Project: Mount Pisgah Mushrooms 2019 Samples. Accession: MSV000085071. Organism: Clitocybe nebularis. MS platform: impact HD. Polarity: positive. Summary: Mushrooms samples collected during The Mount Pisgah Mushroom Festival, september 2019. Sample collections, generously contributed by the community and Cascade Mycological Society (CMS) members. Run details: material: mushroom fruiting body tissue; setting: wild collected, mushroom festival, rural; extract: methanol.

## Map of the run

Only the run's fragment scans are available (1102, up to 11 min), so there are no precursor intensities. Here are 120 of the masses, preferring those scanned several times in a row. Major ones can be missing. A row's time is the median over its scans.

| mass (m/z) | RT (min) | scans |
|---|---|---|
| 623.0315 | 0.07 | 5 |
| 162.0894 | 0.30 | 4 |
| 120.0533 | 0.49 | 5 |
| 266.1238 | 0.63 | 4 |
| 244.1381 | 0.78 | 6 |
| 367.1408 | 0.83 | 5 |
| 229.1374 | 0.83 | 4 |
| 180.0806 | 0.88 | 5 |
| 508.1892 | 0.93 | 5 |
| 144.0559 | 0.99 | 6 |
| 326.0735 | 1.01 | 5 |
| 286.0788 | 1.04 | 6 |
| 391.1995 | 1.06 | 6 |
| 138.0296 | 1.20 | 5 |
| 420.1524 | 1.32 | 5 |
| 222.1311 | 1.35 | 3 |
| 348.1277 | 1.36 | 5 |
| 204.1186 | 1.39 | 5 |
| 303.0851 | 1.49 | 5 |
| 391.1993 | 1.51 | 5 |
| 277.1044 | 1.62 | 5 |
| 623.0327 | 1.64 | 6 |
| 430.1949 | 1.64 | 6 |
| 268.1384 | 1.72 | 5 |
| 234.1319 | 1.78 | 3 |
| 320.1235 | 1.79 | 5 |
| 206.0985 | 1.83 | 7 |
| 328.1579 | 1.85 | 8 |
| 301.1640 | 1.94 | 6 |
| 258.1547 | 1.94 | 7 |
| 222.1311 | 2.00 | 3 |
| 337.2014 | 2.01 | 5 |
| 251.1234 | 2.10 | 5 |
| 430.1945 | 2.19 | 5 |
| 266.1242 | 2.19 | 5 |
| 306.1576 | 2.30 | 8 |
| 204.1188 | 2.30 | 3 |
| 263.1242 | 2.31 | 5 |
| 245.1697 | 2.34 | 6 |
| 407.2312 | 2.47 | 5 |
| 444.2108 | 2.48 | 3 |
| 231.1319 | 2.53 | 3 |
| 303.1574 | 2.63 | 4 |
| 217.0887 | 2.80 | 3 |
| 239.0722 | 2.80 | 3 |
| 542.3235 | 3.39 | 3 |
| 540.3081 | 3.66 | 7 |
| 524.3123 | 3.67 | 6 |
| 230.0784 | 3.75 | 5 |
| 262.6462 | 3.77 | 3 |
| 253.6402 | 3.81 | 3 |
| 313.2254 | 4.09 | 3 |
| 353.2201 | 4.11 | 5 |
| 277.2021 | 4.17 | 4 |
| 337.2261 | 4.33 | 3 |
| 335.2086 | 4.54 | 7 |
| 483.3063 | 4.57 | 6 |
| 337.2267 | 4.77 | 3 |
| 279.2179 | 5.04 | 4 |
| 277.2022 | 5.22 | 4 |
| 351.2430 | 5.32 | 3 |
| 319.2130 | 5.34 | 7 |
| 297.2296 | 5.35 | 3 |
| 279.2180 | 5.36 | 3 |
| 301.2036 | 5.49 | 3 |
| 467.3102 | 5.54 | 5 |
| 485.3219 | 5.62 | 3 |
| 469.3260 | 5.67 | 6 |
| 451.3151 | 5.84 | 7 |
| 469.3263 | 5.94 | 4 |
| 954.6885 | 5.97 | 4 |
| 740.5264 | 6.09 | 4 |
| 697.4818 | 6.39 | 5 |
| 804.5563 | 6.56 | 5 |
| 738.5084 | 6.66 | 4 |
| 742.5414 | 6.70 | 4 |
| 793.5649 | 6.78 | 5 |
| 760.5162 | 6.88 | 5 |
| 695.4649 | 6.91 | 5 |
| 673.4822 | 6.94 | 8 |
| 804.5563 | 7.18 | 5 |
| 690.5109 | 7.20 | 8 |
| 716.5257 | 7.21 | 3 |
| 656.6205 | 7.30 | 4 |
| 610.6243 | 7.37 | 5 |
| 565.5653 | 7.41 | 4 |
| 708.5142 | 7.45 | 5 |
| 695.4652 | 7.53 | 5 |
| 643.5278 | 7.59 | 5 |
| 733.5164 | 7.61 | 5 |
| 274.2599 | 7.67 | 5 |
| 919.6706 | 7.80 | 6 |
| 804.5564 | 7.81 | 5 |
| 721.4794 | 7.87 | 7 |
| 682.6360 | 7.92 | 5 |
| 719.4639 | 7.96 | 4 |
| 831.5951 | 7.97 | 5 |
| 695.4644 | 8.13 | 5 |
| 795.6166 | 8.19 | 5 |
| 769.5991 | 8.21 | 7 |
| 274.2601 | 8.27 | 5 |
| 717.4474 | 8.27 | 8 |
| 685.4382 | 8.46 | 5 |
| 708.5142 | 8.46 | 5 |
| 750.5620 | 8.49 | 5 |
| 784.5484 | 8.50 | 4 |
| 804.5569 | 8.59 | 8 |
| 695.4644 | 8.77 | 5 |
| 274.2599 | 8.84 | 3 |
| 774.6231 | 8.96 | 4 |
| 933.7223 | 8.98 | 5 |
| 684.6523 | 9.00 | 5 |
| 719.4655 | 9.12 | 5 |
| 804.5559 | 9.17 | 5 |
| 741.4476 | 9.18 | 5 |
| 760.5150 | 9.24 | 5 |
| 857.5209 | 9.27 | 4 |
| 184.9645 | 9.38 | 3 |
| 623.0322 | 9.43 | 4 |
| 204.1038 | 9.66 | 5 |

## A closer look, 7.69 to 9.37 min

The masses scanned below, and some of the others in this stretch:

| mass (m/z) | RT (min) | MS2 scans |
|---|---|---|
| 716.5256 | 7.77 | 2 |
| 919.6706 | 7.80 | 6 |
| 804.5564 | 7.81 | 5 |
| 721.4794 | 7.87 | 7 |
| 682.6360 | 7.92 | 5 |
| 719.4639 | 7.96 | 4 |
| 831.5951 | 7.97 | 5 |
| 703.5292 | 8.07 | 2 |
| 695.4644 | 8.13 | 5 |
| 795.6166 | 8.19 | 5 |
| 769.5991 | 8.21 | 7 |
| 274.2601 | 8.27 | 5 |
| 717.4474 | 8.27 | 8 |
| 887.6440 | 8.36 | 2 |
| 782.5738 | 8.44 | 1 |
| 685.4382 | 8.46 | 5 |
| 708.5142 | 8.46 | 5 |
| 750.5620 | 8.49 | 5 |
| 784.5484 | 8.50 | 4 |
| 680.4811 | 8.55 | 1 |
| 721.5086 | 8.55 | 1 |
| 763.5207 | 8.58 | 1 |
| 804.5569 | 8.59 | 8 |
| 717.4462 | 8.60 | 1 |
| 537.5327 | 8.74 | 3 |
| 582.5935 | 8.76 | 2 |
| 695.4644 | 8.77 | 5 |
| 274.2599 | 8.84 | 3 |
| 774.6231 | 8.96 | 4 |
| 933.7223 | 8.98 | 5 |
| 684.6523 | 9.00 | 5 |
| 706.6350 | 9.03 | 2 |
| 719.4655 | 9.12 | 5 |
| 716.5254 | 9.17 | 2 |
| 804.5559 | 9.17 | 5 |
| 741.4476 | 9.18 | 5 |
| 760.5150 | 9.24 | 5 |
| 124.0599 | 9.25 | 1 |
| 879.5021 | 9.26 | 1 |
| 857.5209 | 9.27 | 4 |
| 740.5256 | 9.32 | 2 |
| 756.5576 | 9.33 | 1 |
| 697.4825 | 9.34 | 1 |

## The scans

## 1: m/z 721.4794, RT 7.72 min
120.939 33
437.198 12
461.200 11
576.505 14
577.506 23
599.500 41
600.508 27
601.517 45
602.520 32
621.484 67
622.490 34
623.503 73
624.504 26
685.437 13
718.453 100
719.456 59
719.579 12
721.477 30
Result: Ion formula probably C39H71NaO8P+.

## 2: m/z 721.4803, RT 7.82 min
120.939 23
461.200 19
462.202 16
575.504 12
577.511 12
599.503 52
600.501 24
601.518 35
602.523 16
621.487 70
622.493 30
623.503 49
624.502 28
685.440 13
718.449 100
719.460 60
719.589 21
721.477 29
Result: Ion formula probably C39H71NaO8P+.

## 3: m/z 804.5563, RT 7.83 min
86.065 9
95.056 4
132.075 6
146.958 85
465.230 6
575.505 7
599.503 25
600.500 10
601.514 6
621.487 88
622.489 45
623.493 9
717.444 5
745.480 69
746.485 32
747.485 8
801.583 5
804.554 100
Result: Ion formula probably C44H80NNaO8P+. This ion alone may not settle the call. (p = 0.71).
Peak assignments:
804.554 C44H80NNaO8P+ (precursor)
745.480 C41H71NaO8P+
717.444 C39H67NaO8P+
601.514 C37H70NaO4+
600.500 C38H66NO4+
575.505 C37H67O4+

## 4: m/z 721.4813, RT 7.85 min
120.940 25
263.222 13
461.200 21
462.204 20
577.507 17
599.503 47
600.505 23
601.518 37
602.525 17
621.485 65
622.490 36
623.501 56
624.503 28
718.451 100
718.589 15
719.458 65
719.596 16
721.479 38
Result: Ion formula probably C39H71NaO8P+.

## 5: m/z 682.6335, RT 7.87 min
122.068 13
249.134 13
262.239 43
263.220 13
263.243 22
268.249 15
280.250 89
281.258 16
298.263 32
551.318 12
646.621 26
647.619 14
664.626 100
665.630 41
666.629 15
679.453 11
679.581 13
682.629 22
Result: Ion formula probably C42H84NO5+.

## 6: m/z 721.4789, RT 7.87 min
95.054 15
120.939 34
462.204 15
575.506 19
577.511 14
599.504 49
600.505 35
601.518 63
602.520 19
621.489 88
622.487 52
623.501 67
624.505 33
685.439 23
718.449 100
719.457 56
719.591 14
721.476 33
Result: Ion formula probably C39H71NaO8P+.

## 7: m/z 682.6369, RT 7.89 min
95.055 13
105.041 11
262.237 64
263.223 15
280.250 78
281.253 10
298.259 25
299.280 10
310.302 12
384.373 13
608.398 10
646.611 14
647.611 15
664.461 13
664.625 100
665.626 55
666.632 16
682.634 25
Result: [M+H]+ of Cer 42:1;O4, C42H83NO5.

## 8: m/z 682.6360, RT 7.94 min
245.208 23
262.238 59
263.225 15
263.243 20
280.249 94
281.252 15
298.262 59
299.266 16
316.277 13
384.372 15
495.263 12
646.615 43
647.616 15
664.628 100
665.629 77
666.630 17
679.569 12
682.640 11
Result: Ion formula probably C42H84NO5+.

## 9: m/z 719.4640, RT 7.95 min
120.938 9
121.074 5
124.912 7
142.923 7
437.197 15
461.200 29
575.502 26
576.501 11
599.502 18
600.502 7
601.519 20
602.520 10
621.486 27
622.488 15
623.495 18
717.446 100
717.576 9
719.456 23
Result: Ion formula probably C39H69NaO8P+.

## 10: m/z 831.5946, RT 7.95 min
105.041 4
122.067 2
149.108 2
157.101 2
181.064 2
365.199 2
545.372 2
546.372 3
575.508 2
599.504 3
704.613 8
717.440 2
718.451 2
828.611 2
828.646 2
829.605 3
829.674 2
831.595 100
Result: Small ions: 157.101 C12H13+, 149.108 C9H13N2+.

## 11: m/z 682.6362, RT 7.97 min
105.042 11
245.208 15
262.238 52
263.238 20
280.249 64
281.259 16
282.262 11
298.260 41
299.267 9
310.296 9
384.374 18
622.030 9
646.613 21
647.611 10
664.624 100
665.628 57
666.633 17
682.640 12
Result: Probably Cer 42:1;O4, C42H83NO5, as [M+H]+. (p = 0.75).
Peak assignments:
682.640 C42H84NO5+ (precursor)
664.624 C42H82NO4+
646.613 C42H80NO3+
263.238 C18H31O+
262.238 C14H32NO3+

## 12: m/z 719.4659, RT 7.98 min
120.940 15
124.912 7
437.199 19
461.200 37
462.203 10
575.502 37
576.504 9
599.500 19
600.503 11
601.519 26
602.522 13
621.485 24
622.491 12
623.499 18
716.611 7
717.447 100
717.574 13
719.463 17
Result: Ion formula probably C39H69NaO8P+.

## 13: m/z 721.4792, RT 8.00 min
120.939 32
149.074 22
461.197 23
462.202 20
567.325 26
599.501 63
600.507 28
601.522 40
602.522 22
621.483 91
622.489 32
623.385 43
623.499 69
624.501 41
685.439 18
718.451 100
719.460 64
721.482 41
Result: Ion formula probably C39H71NaO8P+.

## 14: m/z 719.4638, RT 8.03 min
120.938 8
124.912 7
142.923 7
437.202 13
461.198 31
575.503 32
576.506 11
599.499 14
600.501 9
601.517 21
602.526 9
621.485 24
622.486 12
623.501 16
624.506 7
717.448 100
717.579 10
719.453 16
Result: Ion formula probably C39H69NaO8P+.

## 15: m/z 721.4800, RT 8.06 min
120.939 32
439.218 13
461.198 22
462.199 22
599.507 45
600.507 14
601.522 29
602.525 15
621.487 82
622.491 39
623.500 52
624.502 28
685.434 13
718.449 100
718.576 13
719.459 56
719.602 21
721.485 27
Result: Ion formula probably C39H71NaO8P+.

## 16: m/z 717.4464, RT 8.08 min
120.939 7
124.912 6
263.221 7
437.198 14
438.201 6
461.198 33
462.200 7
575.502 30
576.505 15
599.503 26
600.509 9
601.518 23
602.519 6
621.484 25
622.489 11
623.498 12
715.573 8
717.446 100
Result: Ion formula probably C39H67NaO8P+. A better scan would help confirm this.

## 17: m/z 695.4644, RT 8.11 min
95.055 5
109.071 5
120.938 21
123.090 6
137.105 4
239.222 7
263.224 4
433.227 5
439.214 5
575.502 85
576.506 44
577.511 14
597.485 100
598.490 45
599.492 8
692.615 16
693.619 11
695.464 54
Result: Probably PA 34:2, C37H69O8P, as [M+Na]+. (p = 0.89).
Peak assignments:
695.464 C37H69NaO8P+ (precursor)
597.485 C37H66NaO4+
575.502 C35H68NaO4+

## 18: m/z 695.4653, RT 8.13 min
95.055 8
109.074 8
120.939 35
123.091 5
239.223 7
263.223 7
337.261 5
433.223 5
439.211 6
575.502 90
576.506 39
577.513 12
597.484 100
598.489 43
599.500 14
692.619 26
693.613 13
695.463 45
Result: Probably PA 34:2, C37H69O8P, as [M+Na]+. (p = 0.89).
Peak assignments:
695.463 C37H69NaO8P+ (precursor)
599.500 C37H68NaO4+
597.484 C37H66NaO4+
575.502 C35H68NaO4+
263.223 C14H31O4+

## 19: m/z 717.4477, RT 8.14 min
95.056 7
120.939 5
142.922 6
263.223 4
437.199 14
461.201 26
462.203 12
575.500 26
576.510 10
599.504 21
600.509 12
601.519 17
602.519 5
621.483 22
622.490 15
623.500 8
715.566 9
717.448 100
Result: Ion formula probably C39H67NaO8P+. A better scan would help confirm this.

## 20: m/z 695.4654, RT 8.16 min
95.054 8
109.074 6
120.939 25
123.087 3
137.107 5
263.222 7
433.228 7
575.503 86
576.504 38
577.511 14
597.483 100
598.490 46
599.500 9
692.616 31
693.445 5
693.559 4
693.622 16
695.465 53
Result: Probably PA 34:2, C37H69O8P, as [M+Na]+. (p = 0.89).
Peak assignments:
695.465 C37H69NaO8P+ (precursor)
599.500 C37H68NaO4+
597.483 C37H66NaO4+
575.503 C35H68NaO4+
263.222 C14H31O4+

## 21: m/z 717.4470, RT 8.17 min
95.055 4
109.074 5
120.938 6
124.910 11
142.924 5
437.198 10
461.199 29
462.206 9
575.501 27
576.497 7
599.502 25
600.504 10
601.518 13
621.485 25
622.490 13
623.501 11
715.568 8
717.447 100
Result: Ion formula probably C39H67NaO8P+. A better scan would help confirm this.

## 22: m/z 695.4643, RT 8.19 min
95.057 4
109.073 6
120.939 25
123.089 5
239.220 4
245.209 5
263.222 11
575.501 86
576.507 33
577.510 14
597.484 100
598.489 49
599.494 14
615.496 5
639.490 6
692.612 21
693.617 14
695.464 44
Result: Probably PA 34:2, C37H69O8P, as [M+Na]+. (p = 0.89).
Peak assignments:
695.464 C37H69NaO8P+ (precursor)
615.496 C37H68NaO5+
597.484 C37H66NaO4+
575.501 C35H68NaO4+
263.222 C14H31O4+

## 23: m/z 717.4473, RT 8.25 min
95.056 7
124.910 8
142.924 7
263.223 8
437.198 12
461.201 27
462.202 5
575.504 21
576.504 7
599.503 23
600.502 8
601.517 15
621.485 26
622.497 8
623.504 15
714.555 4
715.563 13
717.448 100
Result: Ion formula probably C39H67NaO8P+. A better scan would help confirm this.

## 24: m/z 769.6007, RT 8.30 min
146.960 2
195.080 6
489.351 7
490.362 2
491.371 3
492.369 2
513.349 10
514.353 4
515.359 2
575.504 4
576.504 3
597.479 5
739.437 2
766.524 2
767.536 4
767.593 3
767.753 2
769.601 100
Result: No confident match or formula.

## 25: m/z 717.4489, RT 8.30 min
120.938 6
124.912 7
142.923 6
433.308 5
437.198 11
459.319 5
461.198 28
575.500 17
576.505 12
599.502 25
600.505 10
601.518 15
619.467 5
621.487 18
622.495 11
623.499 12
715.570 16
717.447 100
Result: Ion formula probably C39H67NaO8P+. A better scan would help confirm this.

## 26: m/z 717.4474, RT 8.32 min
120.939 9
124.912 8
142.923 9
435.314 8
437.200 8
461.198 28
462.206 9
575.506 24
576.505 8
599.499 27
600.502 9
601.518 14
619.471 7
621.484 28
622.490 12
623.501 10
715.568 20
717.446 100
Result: Ion formula probably C39H67NaO8P+. A better scan would help confirm this.

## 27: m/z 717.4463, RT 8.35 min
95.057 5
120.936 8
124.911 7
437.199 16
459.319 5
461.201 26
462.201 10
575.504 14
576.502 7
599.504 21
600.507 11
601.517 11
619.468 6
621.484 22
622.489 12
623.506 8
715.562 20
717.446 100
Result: Ion formula probably C39H67NaO8P+. A better scan would help confirm this.

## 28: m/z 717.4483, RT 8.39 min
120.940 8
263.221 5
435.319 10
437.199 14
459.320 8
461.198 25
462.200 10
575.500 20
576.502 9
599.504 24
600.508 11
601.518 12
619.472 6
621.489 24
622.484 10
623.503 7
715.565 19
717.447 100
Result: Ion formula probably C39H67NaO8P+. A better scan would help confirm this.

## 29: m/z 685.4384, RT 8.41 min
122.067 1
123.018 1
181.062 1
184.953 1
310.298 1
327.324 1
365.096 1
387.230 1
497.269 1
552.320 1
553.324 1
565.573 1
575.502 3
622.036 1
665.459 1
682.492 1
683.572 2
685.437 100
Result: Ion formula probably C42H63NaO4P+. This ion alone may not settle the call.

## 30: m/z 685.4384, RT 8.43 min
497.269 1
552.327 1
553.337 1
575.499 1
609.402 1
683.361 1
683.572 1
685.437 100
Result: Ion formula probably C42H63NaO4P+. This ion alone may not settle the call.

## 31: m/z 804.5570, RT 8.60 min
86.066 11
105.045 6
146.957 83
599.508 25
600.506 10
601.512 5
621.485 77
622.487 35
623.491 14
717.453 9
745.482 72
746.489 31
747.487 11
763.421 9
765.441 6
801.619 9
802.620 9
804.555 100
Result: Mass differences fit C3H9N to 745.482. Small ions: 105.045 C6H5N2+.

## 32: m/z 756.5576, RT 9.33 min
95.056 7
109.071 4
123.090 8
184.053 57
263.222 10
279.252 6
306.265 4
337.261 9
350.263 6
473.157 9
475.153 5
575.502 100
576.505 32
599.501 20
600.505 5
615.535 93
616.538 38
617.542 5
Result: Fragments are those of a phosphatidylethanolamine. Mass fits PE 37:3, C42H78NO8P, as [M+H]+. Sum composition; the individual chains are not resolved.
Peak assignments:
615.535 C40H71O4+
599.501 C39H67O4+
575.502 C37H67O4+
306.265 C16H36NO4+
263.222 C14H31O4+

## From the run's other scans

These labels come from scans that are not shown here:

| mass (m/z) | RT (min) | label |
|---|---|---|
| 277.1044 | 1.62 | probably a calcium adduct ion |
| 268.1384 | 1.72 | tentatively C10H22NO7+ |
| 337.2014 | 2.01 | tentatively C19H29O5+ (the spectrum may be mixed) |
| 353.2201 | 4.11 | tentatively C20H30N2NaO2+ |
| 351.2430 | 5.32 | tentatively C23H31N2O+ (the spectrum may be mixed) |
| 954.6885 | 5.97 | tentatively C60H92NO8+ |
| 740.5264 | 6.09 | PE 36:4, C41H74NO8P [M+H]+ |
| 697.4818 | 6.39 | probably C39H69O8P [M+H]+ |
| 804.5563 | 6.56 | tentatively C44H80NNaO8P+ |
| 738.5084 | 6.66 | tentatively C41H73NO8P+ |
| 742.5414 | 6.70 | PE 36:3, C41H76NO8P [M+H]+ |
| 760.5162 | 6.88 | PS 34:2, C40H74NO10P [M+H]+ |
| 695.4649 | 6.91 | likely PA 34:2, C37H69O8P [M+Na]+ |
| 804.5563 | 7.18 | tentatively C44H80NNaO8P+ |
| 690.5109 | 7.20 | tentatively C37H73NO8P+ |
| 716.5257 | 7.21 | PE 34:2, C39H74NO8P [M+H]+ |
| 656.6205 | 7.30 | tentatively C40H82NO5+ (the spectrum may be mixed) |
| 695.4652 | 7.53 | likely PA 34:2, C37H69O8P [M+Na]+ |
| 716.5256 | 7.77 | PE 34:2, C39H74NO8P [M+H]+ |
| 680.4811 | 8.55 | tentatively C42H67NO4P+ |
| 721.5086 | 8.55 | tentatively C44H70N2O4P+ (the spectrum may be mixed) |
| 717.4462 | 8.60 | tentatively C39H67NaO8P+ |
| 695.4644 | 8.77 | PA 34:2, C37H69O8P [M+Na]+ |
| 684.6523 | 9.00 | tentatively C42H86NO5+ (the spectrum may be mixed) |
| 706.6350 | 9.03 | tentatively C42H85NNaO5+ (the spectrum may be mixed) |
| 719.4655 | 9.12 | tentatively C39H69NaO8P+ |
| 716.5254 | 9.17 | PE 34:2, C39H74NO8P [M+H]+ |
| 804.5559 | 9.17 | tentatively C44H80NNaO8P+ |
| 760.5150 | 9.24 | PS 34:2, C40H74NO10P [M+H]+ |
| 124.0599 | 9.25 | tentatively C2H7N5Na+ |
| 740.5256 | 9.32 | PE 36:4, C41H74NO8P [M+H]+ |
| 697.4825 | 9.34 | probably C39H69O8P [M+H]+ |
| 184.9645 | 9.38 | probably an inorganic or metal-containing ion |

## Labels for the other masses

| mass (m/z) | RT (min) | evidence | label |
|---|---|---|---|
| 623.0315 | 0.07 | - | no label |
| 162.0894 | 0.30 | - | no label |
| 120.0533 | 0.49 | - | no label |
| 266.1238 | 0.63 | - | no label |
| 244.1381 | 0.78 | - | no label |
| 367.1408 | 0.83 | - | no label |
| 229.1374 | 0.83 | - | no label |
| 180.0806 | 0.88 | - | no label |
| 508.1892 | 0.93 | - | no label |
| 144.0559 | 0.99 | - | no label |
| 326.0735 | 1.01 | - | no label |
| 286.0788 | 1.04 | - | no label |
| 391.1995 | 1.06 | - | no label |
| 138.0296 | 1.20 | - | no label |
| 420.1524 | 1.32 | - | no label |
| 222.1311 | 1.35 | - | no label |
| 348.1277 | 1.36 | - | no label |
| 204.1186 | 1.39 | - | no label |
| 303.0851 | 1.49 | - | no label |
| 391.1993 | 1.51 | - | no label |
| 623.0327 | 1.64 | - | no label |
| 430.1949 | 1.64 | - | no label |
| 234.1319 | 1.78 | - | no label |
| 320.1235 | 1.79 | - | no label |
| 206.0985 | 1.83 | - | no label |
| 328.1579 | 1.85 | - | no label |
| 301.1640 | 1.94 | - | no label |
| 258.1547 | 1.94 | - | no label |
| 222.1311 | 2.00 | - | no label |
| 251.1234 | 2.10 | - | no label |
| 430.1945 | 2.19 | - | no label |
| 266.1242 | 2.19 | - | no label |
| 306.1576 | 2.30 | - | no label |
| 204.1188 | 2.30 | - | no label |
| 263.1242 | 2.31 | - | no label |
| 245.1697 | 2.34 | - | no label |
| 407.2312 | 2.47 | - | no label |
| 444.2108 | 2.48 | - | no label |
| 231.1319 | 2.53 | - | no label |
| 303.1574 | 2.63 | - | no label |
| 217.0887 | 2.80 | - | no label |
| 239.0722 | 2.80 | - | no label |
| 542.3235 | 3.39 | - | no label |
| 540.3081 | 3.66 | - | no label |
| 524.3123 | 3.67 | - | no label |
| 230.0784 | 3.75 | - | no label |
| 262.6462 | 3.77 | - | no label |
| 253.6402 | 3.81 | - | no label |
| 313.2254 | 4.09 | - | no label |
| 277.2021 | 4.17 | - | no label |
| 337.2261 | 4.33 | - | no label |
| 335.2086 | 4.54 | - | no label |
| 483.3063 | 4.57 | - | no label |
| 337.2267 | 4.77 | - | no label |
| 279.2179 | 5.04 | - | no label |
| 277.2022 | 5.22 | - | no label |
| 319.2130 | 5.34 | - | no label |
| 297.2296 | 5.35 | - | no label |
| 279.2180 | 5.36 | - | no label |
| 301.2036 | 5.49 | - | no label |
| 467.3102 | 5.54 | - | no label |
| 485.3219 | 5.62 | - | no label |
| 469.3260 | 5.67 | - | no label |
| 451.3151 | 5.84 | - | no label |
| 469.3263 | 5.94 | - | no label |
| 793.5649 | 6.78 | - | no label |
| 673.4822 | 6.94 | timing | probably [M+H]+ of the molecule that gives 695.4649 (likely PA 34:2) |
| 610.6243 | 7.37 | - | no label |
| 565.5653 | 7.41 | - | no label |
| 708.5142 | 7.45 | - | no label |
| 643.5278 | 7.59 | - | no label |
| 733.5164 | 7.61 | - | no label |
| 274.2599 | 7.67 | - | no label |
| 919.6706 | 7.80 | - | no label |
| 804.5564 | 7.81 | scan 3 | tentatively C44H80NNaO8P+ |
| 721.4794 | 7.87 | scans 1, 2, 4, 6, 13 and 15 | tentatively C39H71NaO8P+ |
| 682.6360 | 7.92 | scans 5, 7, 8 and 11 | likely Cer 42:1;O4, C42H83NO5 [M+H]+ |
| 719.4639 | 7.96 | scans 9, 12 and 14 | tentatively C39H69NaO8P+ |
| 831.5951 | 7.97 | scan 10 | no label |
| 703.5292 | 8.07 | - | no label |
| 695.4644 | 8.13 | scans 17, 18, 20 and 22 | likely PA 34:2, C37H69O8P [M+Na]+ |
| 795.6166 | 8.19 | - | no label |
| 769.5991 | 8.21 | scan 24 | no label |
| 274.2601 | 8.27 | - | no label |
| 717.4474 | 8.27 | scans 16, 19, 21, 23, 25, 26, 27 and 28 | tentatively C39H67NaO8P+ |
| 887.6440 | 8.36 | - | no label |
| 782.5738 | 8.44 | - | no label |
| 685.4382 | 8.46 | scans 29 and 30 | tentatively C42H63NaO4P+ |
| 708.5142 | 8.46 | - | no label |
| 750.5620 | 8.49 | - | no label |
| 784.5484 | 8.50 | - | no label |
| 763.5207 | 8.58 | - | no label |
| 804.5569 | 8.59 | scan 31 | no label |
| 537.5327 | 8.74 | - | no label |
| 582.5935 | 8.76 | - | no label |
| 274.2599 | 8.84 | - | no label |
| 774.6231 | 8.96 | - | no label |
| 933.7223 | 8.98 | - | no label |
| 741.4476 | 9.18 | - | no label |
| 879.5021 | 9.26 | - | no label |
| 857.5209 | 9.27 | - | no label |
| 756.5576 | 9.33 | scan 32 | PE 37:3, C42H78NO8P [M+H]+ |
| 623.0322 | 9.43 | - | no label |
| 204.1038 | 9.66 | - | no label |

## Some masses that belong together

- At 6.91 min, 2 masses probably come from one molecule, likely PA 34:2 (C37H69O8P): 695.4649 [M+Na]+ and 673.4822 [M+H]+.